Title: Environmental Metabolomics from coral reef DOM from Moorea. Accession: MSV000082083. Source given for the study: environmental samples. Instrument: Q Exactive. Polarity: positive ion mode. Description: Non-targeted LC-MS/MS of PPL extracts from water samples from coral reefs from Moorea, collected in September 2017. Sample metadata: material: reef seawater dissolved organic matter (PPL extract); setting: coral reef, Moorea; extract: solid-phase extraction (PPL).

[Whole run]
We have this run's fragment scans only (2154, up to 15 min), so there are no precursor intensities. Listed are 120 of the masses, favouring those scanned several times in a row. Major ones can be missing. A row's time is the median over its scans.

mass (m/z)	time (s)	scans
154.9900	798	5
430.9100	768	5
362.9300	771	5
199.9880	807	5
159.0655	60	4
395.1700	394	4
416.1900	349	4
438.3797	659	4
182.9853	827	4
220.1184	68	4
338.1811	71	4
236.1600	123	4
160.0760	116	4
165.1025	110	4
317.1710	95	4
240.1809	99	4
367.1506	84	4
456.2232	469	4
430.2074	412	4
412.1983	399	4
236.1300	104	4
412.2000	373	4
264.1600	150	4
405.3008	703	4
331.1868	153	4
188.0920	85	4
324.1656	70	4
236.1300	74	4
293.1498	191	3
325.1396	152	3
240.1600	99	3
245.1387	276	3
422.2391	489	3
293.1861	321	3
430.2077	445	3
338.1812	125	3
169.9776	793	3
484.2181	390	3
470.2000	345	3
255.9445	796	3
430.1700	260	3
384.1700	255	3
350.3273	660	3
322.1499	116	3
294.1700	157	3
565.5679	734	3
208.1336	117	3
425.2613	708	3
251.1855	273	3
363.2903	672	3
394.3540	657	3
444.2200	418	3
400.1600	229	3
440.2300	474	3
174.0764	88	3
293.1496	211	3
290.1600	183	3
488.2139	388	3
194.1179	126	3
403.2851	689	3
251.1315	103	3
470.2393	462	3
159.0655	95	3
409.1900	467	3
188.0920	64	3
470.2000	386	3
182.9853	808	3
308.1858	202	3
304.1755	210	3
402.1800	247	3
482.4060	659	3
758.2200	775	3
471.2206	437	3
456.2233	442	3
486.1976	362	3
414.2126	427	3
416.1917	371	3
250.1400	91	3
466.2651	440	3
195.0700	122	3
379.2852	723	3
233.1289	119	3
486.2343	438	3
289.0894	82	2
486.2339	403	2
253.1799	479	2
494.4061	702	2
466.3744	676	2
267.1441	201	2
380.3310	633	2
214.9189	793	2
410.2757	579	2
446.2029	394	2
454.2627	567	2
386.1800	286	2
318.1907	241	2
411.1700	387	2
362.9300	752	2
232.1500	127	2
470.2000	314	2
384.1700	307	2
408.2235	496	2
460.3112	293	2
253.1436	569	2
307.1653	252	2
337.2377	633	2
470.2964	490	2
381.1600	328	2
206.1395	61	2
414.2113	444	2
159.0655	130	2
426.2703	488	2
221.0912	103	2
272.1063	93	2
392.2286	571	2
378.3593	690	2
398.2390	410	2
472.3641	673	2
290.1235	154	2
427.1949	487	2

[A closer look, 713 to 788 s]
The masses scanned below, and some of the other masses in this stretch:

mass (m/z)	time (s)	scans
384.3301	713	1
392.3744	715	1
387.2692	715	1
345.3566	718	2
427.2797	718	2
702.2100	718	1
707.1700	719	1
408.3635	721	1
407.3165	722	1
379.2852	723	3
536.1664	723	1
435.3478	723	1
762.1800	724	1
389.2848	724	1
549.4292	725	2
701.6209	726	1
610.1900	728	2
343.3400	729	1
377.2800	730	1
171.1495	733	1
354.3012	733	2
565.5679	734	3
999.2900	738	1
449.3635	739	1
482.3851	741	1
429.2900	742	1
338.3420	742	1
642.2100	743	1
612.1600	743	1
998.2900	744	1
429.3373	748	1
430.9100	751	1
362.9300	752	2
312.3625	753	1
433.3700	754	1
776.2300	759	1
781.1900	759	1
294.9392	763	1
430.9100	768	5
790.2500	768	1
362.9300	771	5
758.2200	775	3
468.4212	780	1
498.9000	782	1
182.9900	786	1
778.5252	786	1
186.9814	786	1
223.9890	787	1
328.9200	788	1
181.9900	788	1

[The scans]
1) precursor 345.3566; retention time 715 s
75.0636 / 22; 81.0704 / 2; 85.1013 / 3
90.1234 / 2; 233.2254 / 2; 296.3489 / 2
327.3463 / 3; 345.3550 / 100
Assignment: Mass differences fit H2O to 327.3463. Low-mass fragments fit 85.1013 C6H13+, 81.0704 C6H9+.

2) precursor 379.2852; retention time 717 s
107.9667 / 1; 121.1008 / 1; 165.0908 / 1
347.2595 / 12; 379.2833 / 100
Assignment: Ion formula C23H39O4+; adduct and structure open.
Peak assignments:
  379.2833 C23H39O4+ precursor
  347.2595 C22H35O3+ (CH4O lost)
  165.0908 C10H13O2+
  121.1008 C9H13+
Candidates for C23H38O4 [M+H]+, with the chance of each:
  COC1(OC)CCC2(C)C(CCC3C2CCC2(C)C(OC(C)=O)CCC32)C1 (0.09)
  COC(=O)CCCC=CCC1C(=O)CCC1CCCC(OC)C1(C)CCC1 (0.03)
  other (0.88)

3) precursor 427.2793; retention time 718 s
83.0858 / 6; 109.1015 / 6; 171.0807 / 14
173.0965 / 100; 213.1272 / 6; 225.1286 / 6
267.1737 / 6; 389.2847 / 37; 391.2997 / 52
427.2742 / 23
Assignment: Low-mass fragments fit 109.1015 C8H13+, 83.0858 C6H11+.

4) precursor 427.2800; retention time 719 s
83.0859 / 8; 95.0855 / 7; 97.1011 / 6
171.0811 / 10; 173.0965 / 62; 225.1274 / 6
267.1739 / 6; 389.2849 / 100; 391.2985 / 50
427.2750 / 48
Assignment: Low-mass fragments fit 97.1011 C7H13+, 95.0855 C7H11+, 83.0859 C6H11+.

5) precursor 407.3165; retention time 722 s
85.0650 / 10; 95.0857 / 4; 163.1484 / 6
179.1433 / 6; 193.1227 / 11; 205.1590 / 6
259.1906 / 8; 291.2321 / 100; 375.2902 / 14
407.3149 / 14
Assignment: Ion formula C25H43O4+; adduct and structure open.
Peak assignments:
  407.3149 C25H43O4+ precursor
  375.2902 C24H39O3+ (CH4O lost)
  291.2321 C19H31O2+ (C6H12O2 lost)
  259.1906 C14H27O4+ (C11H16 lost)
  205.1590 C14H21O+
  193.1227 C12H17O2+
  179.1433 C12H19O+
  163.1484 C12H19+
  85.0650 C5H9O+

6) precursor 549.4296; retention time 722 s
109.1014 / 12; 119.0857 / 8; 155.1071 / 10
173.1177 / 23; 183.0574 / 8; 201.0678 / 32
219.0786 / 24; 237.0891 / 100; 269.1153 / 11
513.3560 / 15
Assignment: Low-mass fragments fit 173.1177 C9H17O3+, 155.1071 C9H15O2+, 119.0857 C9H11+, 109.1014 C8H13+. Ranked ion formulas (unconfirmed): C30H62O6P+, score 0.26; C35H58NaO3+, score 0.09.

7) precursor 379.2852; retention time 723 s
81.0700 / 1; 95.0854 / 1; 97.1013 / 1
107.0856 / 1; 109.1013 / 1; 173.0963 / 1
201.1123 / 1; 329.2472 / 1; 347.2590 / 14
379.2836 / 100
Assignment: Ion formula probably C23H39O4+.
Peak assignments:
  379.2836 C23H39O4+ precursor
  347.2590 C22H35O3+ (CH4O lost)
  329.2472 C22H33O2+
  201.1123 C10H17O4+ (C13H22 lost)
  173.0963 C12H13O+
  109.1013 C8H13+
  107.0856 C8H11+
  97.1013 C7H13+
  95.0854 C7H11+
  81.0700 C6H9+

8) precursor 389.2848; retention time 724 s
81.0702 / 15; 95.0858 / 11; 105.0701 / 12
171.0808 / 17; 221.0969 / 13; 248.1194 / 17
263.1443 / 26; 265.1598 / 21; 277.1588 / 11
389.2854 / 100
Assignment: Low-mass fragments fit 105.0701 C8H9+, 95.0858 C7H11+, 81.0702 C6H9+.

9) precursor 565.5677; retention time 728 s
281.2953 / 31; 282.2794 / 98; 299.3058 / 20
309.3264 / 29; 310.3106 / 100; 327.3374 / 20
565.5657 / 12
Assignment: [M+H]+ of C36H72N2O2; probably N-[2-(hexadecanoylamino)ethyl]octadecanamide, CCCCCCCCCCCCCCCCCC(=O)NCCNC(=O)CCCCCCCCCCCCCCC or a near isomer. Likely class: Fatty Acyls.
Peak assignments:
  565.5657 C36H73N2O2+ precursor
  327.3374 C20H43N2O+
  310.3106 C20H40NO+
  309.3264 C20H41N2+
  299.3058 C18H39N2O+
  282.2794 C18H36NO+
  281.2953 C18H37N2+

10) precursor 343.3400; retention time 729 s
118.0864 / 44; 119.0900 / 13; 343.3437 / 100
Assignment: Ion formula C21H44NO2+; adduct and structure open. The selected precursor is its M+1 isotope peak.

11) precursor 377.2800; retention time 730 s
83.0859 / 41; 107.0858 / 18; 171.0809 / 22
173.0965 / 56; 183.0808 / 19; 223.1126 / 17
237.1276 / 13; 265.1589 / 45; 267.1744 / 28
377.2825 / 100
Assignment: Low-mass fragments fit 107.0858 C8H11+, 83.0859 C6H11+.

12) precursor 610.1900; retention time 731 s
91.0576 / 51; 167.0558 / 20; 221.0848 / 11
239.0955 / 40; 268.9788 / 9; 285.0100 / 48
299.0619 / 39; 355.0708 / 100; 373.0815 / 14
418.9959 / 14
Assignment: Reads as siloxane background ion.

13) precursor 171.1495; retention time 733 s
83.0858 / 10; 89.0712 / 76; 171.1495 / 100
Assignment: Ion C9H19N2O+, likely [M+H]+ of C9H18N2O; structure open.
Peak assignments:
  171.1495 C9H19N2O+ precursor
  89.0712 C3H9N2O+ (C6H10 lost)
  83.0858 C6H11+ (C3H8N2O lost)
Candidates for C9H18N2O [M+H]+, with the chance of each:
  2-amino-N-cyclohexylpropanamide, CC(N)C(=O)NC1CCCCC1 (0.08)
  2-(methylamino)-N-(1-methylcyclopentyl)acetamide, CNCC(=O)NC1(C)CCCC1 (0.04)
  1-Cyclohexyl-3-ethylurea, CCNC(=O)NC1CCCCC1 (0.04)
  other (0.84)

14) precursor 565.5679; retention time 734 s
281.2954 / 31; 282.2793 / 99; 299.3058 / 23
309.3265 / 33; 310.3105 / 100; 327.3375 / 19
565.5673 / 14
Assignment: [M+H]+ of C36H72N2O2; probably N-[2-(hexadecanoylamino)ethyl]octadecanamide, CCCCCCCCCCCCCCCCCC(=O)NCCNC(=O)CCCCCCCCCCCCCCC or a near isomer. Likely class: Fatty Acyls.
Peak assignments:
  565.5673 C36H73N2O2+ precursor
  327.3375 C20H43N2O+
  310.3105 C20H40NO+
  309.3265 C20H41N2+
  299.3058 C18H39N2O+
  282.2793 C18H36NO+
  281.2954 C18H37N2+

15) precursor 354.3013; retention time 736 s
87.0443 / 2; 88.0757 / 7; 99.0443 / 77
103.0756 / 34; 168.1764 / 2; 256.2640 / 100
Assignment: Ion formula C21H40NO3+; adduct and structure open.
Peak assignments:
  256.2640 C16H34NO+ (C5H6O2 lost)
  103.0756 C5H11O2+
  99.0443 C5H7O2+
  88.0757 C4H10NO+

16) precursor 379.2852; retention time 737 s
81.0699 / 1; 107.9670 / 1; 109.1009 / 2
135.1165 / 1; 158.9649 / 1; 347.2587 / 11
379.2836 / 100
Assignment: Ion formula probably C23H39O4+.
Peak assignments:
  379.2836 C23H39O4+ precursor
  347.2587 C22H35O3+ (CH4O lost)
  135.1165 C10H15+
  109.1009 C8H13+
  81.0699 C6H9+
Candidates for C23H38O4 [M+H]+, with the chance of each:
  COC1(OC)CCC2(C)C(CCC3C2CCC2(C)C(OC(C)=O)CCC32)C1 (0.10)
  CC=CCCCCC1C(=O)CCC1C=CCC(C)(CCOC)COC(C)=O (0.04)
  COC1(OC)CCC2(C)C(CCC3C2CCC2(C)C3CCC23OCCO3)C1 (0.03)
  other (0.83)

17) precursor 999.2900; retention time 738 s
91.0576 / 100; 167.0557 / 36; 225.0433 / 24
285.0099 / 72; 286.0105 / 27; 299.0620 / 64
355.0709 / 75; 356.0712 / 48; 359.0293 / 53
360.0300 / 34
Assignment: Reads as siloxane background ion.

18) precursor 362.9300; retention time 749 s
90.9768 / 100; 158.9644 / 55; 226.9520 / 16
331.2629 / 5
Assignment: Reads as salt cluster ion.

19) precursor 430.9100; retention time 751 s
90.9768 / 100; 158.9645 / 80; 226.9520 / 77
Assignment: Reads as salt cluster ion.

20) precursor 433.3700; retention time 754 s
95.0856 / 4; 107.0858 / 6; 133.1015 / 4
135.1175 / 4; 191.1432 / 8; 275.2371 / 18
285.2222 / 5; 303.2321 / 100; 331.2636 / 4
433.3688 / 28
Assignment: Ion formula probably C28H49O3+. May be an in-source fragment.
Peak assignments:
  433.3688 C28H49O3+ precursor
  331.2636 C22H35O2+ (C6H14O lost)
  303.2321 C20H31O2+ (C8H18O lost)
  275.2371 C19H31O+ (C9H18O2 lost)
  191.1432 C13H19O+
  107.0858 C8H11+
  95.0856 C7H11+

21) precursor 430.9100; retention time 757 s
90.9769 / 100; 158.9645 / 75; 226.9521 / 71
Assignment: Reads as salt cluster ion.

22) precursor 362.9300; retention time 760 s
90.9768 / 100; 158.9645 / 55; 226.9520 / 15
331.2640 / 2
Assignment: Reads as salt cluster ion.

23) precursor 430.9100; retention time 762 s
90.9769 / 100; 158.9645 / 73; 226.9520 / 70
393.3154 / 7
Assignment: Reads as salt cluster ion.

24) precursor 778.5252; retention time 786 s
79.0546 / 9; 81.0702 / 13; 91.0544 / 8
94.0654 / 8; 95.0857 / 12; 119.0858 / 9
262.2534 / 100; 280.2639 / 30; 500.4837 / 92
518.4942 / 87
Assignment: Low-mass fragments fit 119.0858 C9H11+, 95.0857 C7H11+, 94.0654 C6H8N+, 91.0544 C7H7+, 81.0702 C6H9+, 79.0546 C6H7+.

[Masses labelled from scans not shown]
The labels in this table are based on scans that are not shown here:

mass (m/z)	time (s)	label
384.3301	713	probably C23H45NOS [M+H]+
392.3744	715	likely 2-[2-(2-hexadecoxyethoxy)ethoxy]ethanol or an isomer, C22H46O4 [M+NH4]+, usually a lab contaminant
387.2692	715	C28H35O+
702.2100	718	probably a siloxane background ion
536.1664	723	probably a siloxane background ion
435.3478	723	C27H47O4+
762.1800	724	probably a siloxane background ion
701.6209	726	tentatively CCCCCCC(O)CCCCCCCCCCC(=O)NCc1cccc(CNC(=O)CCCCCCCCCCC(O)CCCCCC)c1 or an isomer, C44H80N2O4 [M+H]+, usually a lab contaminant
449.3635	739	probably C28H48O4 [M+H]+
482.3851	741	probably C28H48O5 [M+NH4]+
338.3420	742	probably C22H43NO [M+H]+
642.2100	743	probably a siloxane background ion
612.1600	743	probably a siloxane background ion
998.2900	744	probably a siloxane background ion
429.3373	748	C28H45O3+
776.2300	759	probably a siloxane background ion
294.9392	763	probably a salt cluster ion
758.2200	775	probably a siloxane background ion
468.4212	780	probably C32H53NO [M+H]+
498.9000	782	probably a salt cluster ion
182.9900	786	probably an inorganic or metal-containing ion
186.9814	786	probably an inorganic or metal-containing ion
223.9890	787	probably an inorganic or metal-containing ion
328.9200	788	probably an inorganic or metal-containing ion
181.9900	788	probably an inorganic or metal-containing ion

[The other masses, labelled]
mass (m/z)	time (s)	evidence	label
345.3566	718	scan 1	unassigned
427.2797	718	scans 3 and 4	unassigned
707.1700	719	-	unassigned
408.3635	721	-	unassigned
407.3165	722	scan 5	C25H43O4+
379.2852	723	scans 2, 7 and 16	C23H39O4+
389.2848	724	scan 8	unassigned
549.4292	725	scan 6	unassigned
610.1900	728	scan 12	probably a siloxane background ion
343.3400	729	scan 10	perhaps an isotope peak of C21H44NO2+
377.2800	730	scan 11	unassigned
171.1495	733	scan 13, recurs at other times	probably C9H18N2O [M+H]+ (perhaps background, or a peak's tail)
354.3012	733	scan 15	C21H40NO3+
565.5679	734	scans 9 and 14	likely N-[2-(hexadecanoylamino)ethyl]octadecanamide or an isomer, C36H72N2O2 [M+H]+, usually a lab contaminant
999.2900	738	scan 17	probably a siloxane background ion
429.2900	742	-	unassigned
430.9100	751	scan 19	probably a salt cluster ion
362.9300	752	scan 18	probably a salt cluster ion
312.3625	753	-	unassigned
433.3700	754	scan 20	tentatively C28H49O3+
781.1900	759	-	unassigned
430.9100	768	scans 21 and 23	probably a salt cluster ion
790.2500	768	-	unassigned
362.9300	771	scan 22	probably a salt cluster ion
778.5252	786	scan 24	unassigned